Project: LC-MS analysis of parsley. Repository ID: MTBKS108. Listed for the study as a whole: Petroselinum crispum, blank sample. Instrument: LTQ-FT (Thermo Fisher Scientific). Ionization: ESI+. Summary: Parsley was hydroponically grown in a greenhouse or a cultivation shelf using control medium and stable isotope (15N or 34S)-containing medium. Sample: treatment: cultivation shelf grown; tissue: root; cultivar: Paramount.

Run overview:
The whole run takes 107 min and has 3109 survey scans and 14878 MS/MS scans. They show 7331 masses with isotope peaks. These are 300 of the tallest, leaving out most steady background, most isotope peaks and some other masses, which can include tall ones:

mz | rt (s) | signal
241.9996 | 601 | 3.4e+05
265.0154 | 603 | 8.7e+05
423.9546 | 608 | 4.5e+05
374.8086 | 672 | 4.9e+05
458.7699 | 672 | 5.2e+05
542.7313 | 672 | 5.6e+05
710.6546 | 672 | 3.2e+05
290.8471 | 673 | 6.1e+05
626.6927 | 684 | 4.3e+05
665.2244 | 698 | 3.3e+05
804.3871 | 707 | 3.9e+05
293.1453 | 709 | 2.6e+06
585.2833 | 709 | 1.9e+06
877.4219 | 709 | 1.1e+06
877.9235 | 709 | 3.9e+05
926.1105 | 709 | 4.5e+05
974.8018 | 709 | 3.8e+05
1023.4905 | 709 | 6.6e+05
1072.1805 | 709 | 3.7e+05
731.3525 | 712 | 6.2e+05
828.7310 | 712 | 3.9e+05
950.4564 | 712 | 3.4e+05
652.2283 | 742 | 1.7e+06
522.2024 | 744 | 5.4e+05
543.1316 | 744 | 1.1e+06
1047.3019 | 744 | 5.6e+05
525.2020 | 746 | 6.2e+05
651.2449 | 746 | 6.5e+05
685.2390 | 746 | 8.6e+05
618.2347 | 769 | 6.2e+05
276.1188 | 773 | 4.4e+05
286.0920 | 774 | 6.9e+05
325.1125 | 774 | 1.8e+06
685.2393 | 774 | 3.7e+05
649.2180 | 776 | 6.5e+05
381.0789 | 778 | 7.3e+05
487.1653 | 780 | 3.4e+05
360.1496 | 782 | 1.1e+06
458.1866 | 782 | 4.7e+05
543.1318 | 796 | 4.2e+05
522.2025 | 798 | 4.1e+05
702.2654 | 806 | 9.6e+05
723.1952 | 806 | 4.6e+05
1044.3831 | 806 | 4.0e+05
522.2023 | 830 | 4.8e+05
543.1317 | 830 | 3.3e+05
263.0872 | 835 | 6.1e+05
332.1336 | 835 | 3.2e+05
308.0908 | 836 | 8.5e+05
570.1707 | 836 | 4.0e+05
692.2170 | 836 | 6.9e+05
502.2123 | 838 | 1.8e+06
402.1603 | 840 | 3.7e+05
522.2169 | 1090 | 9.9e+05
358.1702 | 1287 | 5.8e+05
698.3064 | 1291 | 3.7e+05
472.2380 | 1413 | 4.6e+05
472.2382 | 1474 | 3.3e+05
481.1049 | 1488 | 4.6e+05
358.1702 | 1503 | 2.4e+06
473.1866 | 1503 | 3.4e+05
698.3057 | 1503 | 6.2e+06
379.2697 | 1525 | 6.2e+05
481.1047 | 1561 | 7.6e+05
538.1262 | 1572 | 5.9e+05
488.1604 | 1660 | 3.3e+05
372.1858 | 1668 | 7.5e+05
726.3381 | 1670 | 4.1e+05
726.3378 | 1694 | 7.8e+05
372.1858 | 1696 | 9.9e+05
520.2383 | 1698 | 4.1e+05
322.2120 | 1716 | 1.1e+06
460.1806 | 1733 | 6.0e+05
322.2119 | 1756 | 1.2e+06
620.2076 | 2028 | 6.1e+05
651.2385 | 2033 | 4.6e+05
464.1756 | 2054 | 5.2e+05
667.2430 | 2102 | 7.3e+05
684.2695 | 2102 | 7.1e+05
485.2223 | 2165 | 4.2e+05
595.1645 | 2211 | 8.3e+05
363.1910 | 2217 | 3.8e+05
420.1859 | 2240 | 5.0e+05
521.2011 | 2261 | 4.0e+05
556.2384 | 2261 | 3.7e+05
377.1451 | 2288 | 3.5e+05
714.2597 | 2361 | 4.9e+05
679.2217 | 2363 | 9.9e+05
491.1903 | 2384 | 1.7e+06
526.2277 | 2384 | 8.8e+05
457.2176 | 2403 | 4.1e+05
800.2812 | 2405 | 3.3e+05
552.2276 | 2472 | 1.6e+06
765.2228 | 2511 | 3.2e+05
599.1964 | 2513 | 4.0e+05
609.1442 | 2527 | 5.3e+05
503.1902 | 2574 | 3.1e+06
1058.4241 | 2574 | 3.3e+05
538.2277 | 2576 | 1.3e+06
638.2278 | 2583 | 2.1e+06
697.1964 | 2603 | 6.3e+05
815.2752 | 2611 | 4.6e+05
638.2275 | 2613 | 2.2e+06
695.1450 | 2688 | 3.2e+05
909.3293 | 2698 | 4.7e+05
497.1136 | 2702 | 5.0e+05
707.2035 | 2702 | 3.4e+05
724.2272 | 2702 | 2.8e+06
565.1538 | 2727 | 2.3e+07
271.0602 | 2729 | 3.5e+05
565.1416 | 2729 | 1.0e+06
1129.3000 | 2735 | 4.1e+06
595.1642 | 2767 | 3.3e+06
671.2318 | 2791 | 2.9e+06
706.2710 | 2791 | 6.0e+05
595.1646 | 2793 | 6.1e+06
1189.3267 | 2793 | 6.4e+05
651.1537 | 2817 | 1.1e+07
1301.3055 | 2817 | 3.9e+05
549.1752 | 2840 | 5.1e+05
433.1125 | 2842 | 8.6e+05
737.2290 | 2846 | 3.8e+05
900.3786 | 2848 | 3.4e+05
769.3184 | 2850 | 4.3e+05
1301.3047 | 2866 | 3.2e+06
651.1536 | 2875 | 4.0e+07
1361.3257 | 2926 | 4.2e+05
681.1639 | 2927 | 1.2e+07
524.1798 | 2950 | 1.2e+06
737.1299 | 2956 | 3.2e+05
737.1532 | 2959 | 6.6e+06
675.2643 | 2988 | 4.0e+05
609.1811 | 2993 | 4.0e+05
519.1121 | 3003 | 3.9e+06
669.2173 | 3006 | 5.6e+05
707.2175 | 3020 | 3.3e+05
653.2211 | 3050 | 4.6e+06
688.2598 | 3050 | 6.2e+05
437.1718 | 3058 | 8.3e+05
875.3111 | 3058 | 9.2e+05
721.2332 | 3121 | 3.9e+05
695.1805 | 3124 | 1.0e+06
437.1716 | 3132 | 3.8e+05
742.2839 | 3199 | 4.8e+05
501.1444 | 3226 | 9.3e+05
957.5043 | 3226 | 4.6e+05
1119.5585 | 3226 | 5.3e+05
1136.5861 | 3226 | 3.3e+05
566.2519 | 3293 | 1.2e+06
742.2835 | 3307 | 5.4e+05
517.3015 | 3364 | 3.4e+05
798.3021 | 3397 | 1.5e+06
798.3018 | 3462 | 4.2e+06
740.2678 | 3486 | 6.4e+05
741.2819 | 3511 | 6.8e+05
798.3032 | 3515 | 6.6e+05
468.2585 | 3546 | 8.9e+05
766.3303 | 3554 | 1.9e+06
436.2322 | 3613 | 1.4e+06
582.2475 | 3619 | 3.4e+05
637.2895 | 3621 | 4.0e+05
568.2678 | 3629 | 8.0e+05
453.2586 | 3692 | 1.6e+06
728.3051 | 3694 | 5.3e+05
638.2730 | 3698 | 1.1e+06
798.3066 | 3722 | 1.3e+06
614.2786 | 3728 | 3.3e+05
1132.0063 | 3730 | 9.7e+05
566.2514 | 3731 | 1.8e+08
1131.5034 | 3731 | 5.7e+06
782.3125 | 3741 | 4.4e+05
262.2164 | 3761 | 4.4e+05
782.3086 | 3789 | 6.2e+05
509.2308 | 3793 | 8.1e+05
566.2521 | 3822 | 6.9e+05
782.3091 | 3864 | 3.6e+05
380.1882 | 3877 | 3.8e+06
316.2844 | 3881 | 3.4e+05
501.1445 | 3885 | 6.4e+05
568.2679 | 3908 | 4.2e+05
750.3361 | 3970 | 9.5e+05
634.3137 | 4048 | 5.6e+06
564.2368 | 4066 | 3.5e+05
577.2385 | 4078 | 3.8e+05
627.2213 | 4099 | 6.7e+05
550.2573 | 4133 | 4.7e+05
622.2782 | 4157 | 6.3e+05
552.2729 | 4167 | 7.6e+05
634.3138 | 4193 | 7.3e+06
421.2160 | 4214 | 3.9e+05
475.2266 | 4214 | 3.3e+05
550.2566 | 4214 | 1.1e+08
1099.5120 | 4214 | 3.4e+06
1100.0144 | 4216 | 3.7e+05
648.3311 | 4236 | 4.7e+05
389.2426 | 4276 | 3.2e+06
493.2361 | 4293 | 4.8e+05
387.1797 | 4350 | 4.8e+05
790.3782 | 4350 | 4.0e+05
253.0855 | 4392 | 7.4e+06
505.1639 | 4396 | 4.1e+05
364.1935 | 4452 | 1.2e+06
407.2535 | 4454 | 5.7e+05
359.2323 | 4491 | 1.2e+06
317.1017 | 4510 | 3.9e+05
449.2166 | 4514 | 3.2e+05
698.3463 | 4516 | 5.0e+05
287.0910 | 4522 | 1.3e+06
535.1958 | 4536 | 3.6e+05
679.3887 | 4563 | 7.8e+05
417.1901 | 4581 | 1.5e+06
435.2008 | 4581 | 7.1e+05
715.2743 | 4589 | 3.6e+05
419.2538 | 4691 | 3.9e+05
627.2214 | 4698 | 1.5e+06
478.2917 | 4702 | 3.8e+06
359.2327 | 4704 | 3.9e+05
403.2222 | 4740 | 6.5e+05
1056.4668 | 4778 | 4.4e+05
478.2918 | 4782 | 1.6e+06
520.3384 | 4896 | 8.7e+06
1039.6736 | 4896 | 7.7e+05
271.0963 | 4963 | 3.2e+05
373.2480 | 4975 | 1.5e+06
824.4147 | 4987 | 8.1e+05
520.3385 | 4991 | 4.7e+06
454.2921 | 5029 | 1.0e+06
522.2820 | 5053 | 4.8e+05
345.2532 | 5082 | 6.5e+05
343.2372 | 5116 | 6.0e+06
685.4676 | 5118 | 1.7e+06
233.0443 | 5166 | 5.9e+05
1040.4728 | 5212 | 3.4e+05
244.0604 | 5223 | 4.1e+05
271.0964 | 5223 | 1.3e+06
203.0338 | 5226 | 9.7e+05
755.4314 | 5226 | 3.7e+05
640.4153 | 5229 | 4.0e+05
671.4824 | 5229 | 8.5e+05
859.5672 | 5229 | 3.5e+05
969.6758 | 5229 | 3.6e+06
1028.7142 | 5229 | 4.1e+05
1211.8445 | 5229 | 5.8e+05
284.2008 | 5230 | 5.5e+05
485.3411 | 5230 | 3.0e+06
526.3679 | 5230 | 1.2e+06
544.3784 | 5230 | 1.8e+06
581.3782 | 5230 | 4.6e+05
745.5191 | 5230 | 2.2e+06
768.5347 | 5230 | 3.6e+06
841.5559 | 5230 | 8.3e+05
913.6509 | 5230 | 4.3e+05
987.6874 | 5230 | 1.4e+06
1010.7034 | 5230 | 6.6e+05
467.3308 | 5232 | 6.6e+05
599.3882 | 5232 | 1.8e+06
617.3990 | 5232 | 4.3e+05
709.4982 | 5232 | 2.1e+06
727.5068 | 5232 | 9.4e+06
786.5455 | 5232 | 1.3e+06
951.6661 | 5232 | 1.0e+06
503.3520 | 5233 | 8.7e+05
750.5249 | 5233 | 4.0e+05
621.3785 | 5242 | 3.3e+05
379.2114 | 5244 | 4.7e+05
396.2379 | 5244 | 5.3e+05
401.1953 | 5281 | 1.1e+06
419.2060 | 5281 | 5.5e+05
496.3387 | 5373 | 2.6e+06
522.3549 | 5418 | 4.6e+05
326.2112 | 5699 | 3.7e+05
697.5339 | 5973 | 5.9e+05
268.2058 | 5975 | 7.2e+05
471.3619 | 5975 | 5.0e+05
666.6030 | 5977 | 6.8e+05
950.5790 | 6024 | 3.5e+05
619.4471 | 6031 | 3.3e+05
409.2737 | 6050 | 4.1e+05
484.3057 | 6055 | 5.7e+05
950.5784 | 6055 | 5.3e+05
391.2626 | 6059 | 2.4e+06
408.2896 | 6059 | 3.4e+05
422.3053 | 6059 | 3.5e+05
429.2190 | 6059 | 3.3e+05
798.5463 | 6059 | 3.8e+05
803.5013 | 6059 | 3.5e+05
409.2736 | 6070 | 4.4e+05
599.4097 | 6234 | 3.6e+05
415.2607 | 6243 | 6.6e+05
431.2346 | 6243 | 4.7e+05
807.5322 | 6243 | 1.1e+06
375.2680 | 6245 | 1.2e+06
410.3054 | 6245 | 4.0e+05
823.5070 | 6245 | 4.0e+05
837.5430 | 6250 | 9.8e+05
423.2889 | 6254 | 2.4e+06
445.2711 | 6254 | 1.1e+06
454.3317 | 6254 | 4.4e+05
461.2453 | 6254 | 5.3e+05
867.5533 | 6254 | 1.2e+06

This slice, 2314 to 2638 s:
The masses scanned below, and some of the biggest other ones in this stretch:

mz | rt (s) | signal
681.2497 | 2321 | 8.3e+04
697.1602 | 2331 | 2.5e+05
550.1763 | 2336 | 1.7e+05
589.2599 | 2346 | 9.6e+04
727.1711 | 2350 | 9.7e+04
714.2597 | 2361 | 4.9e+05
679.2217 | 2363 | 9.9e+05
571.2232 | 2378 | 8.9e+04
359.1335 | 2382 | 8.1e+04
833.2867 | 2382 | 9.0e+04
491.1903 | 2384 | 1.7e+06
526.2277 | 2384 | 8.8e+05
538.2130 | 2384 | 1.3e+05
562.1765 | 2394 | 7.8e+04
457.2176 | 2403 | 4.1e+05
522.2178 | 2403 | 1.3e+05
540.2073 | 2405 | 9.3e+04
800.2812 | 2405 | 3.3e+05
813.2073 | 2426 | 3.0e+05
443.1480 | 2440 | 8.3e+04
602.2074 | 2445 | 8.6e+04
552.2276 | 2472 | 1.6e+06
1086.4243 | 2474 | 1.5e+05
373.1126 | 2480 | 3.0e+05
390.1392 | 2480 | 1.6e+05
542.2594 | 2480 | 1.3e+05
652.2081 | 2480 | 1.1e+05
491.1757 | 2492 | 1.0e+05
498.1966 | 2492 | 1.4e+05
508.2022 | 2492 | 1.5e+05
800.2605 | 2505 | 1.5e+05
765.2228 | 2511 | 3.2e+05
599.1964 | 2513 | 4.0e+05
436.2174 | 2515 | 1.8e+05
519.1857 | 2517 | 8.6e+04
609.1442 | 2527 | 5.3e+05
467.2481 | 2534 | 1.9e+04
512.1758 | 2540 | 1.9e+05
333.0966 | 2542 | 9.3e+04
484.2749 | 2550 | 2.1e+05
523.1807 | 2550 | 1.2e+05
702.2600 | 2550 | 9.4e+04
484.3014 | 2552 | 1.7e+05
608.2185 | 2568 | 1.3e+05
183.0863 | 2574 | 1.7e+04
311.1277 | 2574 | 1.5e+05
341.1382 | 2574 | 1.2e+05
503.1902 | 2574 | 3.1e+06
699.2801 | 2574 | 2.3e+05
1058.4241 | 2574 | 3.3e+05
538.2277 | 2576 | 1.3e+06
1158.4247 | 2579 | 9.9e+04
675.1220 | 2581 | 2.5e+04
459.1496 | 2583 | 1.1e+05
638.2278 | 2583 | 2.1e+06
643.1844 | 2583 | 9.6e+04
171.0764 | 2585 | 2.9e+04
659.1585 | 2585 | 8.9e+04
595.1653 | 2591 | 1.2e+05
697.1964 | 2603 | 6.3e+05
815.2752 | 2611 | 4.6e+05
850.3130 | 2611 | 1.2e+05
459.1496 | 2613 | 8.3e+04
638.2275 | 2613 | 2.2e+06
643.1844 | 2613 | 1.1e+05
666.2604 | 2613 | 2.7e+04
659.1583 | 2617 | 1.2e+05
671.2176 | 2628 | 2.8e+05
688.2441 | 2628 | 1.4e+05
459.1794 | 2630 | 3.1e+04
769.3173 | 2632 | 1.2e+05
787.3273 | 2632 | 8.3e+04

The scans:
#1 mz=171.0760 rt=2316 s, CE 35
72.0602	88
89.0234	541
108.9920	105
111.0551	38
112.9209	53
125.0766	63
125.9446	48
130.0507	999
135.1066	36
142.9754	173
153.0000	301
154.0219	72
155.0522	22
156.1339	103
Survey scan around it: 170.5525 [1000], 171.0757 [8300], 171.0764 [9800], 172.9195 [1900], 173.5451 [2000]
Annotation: Tentative composition C7H11N2O3+. Confidence 0.69.
Assigned peaks:
- m/z 130.0507 C5H8NO3+ (C2H3N lost)
- m/z 89.0234 C3H5O3+ (C4H6N2 lost)

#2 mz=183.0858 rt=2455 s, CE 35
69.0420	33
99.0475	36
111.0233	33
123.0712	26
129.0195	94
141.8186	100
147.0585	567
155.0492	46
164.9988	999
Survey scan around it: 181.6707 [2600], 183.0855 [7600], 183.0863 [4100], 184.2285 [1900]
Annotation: Likely inorganic or metal-containing ion. A better scan would help confirm this. Confidence 0.78.

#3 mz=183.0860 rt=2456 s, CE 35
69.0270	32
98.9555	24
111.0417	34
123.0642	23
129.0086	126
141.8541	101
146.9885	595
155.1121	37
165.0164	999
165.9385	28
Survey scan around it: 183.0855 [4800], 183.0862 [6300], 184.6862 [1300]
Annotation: Likely inorganic or metal-containing ion. A better scan would help confirm this. Confidence 0.78.

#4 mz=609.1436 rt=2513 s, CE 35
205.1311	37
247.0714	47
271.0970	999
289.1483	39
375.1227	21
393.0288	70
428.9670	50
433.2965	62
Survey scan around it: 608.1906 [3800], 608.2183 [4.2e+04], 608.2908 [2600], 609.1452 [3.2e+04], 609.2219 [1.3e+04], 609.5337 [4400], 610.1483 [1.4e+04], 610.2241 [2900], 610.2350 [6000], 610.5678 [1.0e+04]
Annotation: Tentative composition C27H29O16+. A better scan would help confirm this. Confidence 0.83.
Possible structures for C27H28O16 [M+H]+ (probability):
- O=C(O)C1OC(Oc2cc3oc(-c4ccccc4)cc(=O)c3c(O)c2OC2OC(CO)C(O)C(O)C2O)C(O)C(O)C1O (0.13)
- Apigenin 7-glucuronosyl-glucoside, O=C(O)C1OC(OCC2OC(Oc3cc(O)c4c(=O)cc(-c5ccc(O)cc5)oc4c3)C(O)C(O)C2O)C(O)C(O)C1O (0.07)
- O=C(OC1OC(CO)C(O)C(O)C1O)C1OC(Oc2cc(O)c3c(=O)cc(-c4ccc(O)cc4)oc3c2)C(O)C(O)C1O (0.03)
- other (0.77)
Assigned peaks:
- m/z 393.0288 C13H13O14+
- m/z 271.0970 C16H15O4+

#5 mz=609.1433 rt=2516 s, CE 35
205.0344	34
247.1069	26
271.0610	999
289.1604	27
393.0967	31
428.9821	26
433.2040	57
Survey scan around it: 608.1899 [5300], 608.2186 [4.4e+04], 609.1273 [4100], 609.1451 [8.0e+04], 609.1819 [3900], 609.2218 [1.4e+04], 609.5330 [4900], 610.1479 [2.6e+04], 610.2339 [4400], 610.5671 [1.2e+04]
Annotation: Tentative composition C27H29O16+. A better scan would help confirm this. Confidence 0.83.
Possible structures for C27H28O16 [M+H]+ (probability):
- O=C(O)C1OC(Oc2cc3oc(-c4ccccc4)cc(=O)c3c(O)c2OC2OC(CO)C(O)C(O)C2O)C(O)C(O)C1O (0.13)
- Apigenin 7-glucuronosyl-glucoside, O=C(O)C1OC(OCC2OC(Oc3cc(O)c4c(=O)cc(-c5ccc(O)cc5)oc4c3)C(O)C(O)C2O)C(O)C(O)C1O (0.07)
- O=C(OC1OC(CO)C(O)C(O)C1O)C1OC(Oc2cc(O)c3c(=O)cc(-c4ccc(O)cc4)oc3c2)C(O)C(O)C1O (0.03)
- other (0.77)
Assigned peaks:
- m/z 271.0610 C15H11O5+

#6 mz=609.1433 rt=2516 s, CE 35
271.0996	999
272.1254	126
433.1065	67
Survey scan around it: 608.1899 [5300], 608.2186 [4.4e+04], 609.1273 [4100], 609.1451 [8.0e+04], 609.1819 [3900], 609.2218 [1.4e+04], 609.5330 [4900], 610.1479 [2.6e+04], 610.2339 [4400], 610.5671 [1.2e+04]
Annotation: Tentative composition C27H29O16+. A better scan would help confirm this. Some main peaks are unassigned, so the spectrum may be mixed.

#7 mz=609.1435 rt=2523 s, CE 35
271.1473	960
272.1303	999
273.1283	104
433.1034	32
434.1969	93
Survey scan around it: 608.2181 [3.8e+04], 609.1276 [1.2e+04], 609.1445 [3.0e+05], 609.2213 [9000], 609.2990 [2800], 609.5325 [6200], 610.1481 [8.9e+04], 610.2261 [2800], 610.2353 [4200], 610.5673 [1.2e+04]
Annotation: Tentative composition C27H29O16+. A better scan would help confirm this. Confidence 0.83.
Possible structures for C27H28O16 [M+H]+ (probability):
- O=C(O)C1OC(Oc2cc3oc(-c4ccccc4)cc(=O)c3c(O)c2OC2OC(CO)C(O)C(O)C2O)C(O)C(O)C1O (0.13)
- Apigenin 7-glucuronosyl-glucoside, O=C(O)C1OC(OCC2OC(Oc3cc(O)c4c(=O)cc(-c5ccc(O)cc5)oc4c3)C(O)C(O)C2O)C(O)C(O)C1O (0.07)
- O=C(OC1OC(CO)C(O)C(O)C1O)C1OC(Oc2cc(O)c3c(=O)cc(-c4ccc(O)cc4)oc3c2)C(O)C(O)C1O (0.03)
- other (0.77)
Assigned peaks:
- m/z 273.1283 C20H17O+
- m/z 271.1473 C21H19+

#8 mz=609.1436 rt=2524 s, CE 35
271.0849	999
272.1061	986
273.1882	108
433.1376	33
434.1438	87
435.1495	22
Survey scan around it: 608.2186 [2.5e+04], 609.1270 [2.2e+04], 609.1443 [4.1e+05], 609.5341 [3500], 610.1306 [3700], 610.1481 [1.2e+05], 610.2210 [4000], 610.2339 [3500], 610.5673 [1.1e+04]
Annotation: Tentative composition C27H29O16+. A better scan would help confirm this. Some main peaks are unassigned, so the spectrum may be mixed.

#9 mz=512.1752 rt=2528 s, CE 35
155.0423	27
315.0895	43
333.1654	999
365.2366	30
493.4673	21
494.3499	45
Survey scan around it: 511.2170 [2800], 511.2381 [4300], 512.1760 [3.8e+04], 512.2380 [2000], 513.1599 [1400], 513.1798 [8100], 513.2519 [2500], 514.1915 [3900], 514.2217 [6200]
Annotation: No confident formula. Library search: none.

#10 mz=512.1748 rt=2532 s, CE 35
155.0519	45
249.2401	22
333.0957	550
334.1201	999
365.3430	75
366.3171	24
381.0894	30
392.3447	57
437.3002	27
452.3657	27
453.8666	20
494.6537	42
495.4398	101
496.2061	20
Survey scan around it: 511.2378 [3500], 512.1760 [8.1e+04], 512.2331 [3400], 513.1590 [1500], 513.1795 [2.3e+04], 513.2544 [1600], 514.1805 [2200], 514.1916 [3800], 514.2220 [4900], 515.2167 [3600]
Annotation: Ranked ion formulas (unconfirmed): C27H30NO7S+ 0.13. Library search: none.

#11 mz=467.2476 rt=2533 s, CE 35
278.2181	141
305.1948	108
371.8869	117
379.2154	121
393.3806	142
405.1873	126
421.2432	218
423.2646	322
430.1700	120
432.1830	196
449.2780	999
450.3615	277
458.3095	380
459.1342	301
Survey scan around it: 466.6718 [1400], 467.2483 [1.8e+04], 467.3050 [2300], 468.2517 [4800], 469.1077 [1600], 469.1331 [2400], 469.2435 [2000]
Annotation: Precursor loses CH2O2 to 421.2432, C6H10O5 to 305.1948. No confident formula. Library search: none.

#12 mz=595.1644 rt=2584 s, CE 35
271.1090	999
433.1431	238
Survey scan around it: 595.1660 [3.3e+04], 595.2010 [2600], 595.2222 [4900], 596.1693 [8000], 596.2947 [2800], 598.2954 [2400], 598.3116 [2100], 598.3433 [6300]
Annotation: Ion formula C27H31O15+; adduct and structure open. A better scan would help confirm this. Some main peaks are unassigned, so the spectrum may be mixed.

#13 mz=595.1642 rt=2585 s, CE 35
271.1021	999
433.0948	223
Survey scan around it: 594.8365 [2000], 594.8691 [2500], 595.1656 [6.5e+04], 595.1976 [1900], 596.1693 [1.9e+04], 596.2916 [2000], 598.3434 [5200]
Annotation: Tentative composition C27H31O15+. Confidence 0.63.
Assigned peaks:
- m/z 271.1021 C9H19O9+

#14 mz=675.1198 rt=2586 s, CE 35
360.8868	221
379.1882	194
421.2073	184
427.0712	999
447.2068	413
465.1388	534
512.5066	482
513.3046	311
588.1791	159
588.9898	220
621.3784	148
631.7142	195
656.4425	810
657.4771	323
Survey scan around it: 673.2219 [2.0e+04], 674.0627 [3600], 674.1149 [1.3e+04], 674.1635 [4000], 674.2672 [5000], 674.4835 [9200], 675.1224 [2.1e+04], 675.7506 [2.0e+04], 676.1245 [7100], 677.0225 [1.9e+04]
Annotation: Tentative composition C30H27O18+. Some main peaks are unassigned, so the spectrum may be mixed. The spectrum may be mixed.

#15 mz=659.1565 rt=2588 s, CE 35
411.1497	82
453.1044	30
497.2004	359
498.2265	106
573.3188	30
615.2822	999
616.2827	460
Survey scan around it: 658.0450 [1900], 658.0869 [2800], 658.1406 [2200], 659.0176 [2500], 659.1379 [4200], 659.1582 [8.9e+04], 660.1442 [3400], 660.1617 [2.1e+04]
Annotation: Tentative composition C26H36KO17+. This ion alone may not settle the call. Some main peaks are unassigned, so the spectrum may be mixed.

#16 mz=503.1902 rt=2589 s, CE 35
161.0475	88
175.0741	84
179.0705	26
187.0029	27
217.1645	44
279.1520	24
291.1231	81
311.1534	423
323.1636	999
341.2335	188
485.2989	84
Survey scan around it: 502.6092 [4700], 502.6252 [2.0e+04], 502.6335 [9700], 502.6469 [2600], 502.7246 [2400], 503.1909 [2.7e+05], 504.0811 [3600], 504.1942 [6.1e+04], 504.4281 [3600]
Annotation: Ranked ion formulas (unconfirmed): C25H29F2N4O3S+ 0.21. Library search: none.

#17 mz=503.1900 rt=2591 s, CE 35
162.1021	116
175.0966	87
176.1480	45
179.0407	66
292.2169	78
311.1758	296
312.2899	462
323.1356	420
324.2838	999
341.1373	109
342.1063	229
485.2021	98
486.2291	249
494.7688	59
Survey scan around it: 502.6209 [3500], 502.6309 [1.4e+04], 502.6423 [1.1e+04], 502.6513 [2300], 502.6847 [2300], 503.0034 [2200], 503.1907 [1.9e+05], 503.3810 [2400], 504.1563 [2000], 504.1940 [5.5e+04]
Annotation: Precursor loses C6H10O5 to 341.1373. Fragments with one fitting formula: 162.1021 C9H12N3+. No confident formula. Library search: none.

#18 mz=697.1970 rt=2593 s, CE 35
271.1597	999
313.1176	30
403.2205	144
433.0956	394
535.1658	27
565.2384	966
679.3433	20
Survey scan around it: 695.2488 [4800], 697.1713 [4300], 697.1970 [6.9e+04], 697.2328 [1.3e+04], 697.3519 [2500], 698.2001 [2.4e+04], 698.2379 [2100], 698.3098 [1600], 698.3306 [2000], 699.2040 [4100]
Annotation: Ranked ion formulas (unconfirmed): C23H43N2O18P2+ 0.23. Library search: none.

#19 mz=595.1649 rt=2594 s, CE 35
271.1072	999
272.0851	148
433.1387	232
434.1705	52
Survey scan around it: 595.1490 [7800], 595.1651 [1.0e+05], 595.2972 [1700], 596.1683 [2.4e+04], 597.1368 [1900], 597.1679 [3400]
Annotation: Tentative composition C27H31O15+. A better scan would help confirm this. Some main peaks are unassigned, so the spectrum may be mixed.

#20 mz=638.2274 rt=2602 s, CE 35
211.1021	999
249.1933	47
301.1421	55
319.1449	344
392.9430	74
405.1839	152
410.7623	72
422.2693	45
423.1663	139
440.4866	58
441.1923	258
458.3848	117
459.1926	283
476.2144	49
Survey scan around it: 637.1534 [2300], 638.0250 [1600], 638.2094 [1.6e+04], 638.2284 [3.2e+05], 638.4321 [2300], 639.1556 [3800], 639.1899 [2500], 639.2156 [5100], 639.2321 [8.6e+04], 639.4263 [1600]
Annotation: Tentative composition C26H40NO17+. A better scan would help confirm this. Some main peaks are unassigned, so the spectrum may be mixed.

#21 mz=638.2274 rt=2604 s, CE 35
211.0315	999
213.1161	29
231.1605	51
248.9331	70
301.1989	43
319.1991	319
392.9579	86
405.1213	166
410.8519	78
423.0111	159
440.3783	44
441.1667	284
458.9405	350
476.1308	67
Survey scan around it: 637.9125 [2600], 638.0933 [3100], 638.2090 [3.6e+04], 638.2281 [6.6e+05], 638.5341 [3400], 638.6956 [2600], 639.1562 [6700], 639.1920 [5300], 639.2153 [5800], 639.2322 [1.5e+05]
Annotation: Tentative composition C26H40NO17+. A better scan would help confirm this. Confidence 0.78.

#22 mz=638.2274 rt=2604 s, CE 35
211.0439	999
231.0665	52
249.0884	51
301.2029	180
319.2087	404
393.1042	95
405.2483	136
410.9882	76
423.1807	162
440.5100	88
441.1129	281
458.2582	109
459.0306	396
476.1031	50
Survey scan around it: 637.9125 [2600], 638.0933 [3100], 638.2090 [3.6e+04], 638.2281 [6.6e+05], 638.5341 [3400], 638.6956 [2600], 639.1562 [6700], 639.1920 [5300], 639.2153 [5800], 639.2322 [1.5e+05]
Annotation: Tentative composition C26H40NO17+. A better scan would help confirm this.

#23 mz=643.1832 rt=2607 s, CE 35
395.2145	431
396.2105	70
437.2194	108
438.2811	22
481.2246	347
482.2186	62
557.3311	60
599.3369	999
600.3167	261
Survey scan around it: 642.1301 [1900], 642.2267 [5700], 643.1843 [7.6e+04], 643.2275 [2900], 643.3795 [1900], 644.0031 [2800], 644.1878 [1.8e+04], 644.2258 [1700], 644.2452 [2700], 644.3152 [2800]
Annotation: Appears at about the same time as scan 20, and the two masses fit one molecule, C26H36O17, as [M+NH4]+ there and [M+Na]+ here. So this ion is probably C26H36NaO17+.

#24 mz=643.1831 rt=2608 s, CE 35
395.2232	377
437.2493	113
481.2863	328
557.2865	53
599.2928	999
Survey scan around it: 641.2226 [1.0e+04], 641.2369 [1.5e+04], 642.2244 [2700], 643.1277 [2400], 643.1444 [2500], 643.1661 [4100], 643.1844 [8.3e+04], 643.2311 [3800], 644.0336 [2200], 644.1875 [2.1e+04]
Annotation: Appears at about the same time as scan 20, and the two masses fit one molecule, C26H36O17, as [M+NH4]+ there and [M+Na]+ here. That would make the ion C26H36NaO17+.

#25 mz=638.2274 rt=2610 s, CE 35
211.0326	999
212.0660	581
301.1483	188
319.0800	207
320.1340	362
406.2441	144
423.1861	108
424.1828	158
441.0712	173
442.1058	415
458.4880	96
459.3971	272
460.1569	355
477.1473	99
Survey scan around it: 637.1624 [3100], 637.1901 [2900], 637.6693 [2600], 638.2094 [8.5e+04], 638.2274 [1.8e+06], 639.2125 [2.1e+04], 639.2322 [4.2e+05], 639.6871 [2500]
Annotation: Tentative composition C26H40NO17+. A better scan would help confirm this. Confidence 0.77.
Assigned peaks:
- m/z 460.1569 C20H28O12+•
- m/z 442.1058 C11H24NO17+
- m/z 424.1828 C17H30NO11+
- m/z 423.1861 C18H31O11+
- m/z 406.2441 C19H36NO8+
- m/z 320.1340 C13H22NO8+
- m/z 319.0800 C16H15O7+
- m/z 301.1483 C11H25O9+

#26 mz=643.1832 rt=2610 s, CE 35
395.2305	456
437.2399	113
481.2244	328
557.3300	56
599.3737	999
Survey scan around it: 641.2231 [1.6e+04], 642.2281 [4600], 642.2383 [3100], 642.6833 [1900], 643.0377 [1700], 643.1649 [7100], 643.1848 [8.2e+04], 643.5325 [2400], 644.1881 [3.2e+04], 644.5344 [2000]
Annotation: Appears at about the same time as scan 20, and together they fit one molecule, C26H36O17, as [M+NH4]+ there and [M+Na]+ here. That would make the ion C26H36NaO17+.

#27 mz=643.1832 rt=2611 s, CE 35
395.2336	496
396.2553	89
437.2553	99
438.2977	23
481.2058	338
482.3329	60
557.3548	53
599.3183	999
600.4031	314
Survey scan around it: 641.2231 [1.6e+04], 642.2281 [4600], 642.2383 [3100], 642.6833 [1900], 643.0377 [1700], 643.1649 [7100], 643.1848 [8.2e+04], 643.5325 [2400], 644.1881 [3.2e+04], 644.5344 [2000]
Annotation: Appears at about the same time as scan 20, and together they fit one molecule, C26H36O17, as [M+NH4]+ there and [M+Na]+ here. So this ion is probably C26H36NaO17+.

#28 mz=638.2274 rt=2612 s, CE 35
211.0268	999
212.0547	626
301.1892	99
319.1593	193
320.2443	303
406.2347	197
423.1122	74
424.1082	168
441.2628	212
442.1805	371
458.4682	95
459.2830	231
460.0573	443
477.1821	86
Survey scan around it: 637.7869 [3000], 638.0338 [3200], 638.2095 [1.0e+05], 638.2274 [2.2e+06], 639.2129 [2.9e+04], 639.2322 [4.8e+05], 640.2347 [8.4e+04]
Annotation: Tentative composition C26H40NO17+. A better scan would help confirm this. Confidence 0.81.
Assigned peaks:
- m/z 477.1821 C17H33O15+
- m/z 460.0573 C13H18NO17+
- m/z 424.1082 C15H22NO13+
- m/z 423.1122 C16H23O13+
- m/z 406.2347 C23H34O6+•
- m/z 320.2443 C16H34NO5+
- m/z 212.0547 C9H10NO5+

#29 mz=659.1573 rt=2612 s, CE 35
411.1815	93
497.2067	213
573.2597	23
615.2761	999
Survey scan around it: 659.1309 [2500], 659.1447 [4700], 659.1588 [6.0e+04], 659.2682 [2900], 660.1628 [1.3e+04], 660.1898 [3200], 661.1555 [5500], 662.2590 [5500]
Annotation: Elutes with scan 20, and the two masses fit one molecule, C26H36O17, as [M+NH4]+ there and [M+K]+ here. That would make the ion C26H36KO17+.

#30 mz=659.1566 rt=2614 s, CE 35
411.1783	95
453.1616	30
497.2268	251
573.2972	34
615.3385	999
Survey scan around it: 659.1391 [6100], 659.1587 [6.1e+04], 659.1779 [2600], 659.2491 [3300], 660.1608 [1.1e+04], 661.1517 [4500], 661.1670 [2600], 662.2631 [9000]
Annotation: This mass peaks at the same time as that of scan 20, and together they fit one molecule, C26H36O17, as [M+NH4]+ there and [M+K]+ here. The ion is then C26H36KO17+.

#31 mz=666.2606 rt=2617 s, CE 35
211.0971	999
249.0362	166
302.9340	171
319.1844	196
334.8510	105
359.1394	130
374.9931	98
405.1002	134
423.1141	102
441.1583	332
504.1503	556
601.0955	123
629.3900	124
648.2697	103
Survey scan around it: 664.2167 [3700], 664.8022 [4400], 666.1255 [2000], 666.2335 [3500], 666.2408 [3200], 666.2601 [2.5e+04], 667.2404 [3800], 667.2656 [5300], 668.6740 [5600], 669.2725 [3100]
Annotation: Tentative composition C28H44NO17+.

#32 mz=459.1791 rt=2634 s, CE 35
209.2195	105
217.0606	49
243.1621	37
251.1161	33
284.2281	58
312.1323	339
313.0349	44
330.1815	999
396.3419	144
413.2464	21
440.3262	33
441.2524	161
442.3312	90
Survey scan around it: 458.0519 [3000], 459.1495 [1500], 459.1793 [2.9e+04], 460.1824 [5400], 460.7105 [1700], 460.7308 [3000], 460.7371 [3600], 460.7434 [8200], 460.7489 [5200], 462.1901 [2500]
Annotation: No confident formula. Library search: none.

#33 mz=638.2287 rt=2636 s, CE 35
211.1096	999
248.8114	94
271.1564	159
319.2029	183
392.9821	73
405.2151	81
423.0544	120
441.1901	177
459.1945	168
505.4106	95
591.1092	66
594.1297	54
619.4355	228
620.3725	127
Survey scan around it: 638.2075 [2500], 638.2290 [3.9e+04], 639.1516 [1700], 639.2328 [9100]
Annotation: Tentative composition C26H40NO17+. A better scan would help confirm this. Some main peaks are unassigned, so the spectrum may be mixed.

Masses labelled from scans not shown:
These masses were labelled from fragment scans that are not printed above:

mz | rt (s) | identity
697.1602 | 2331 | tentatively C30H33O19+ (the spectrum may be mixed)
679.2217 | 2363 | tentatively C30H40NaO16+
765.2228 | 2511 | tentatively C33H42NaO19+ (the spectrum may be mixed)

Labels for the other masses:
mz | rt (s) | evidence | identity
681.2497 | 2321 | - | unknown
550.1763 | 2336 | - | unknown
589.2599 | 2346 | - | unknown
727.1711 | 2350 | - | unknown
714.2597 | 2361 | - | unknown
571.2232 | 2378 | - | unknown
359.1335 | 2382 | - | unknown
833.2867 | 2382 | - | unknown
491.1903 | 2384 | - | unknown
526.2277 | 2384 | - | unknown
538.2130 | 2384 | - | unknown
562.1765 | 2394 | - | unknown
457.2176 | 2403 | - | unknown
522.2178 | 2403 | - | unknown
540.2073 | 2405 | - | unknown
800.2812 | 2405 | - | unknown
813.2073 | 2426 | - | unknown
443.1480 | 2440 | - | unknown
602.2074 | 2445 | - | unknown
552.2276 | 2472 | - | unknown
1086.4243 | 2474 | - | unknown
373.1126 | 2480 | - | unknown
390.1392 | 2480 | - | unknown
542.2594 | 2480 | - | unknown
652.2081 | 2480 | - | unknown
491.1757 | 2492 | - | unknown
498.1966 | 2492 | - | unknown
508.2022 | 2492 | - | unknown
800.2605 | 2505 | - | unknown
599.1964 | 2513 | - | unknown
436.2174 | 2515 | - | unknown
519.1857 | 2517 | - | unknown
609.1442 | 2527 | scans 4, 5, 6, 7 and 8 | tentatively C27H29O16+
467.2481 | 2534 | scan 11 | unknown
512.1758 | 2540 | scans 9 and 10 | unknown
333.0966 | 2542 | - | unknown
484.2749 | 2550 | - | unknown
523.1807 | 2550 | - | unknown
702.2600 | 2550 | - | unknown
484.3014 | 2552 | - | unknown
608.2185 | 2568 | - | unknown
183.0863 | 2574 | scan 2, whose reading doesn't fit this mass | unknown
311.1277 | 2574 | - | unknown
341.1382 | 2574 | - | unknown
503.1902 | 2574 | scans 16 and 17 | unknown
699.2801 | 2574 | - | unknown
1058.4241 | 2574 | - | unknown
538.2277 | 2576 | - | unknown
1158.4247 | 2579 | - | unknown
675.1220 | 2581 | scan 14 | tentatively C30H27O18+ (the spectrum may be mixed)
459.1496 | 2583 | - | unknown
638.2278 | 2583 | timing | probably [M+NH4]+ of the molecule that gives 659.1585 (tentatively C26H36O17)
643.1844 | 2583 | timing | probably [M+Na]+ of the molecule that gives 659.1585 (tentatively C26H36O17)
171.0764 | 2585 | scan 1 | tentatively C7H11N2O3+
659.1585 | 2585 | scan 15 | tentatively C26H36KO17+ (the spectrum may be mixed), which with 643.1844 and 638.2278 fits [M+K]+ of C26H36O17
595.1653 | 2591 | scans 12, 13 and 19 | probably C27H31O15+ (the spectrum may be mixed)
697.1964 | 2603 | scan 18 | unknown
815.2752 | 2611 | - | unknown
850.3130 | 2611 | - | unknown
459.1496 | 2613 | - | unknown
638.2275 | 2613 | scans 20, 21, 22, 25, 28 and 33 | tentatively C26H40NO17+ (the spectrum may be mixed), which with 643.1844 and 659.1583 fits [M+NH4]+ of C26H36O17
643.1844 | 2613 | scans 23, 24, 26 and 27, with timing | probably [M+Na]+ of the molecule that gives 638.2275 (tentatively C26H36O17)
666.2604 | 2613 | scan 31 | tentatively C28H44NO17+
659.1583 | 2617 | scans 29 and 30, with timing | probably [M+K]+ of the molecule that gives 638.2275 (tentatively C26H36O17)
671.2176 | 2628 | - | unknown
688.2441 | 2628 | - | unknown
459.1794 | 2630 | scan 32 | unknown
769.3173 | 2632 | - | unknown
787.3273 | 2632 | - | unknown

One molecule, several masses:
- At 2585 s, 3 masses probably come from one molecule, C26H36O17: 659.1585 [M+K]+, 643.1844 [M+Na]+ and 638.2278 [M+NH4]+.
- At 2613 s, 3 masses probably come from one molecule, C26H36O17: 638.2275 [M+NH4]+, 643.1844 [M+Na]+ and 659.1583 [M+K]+.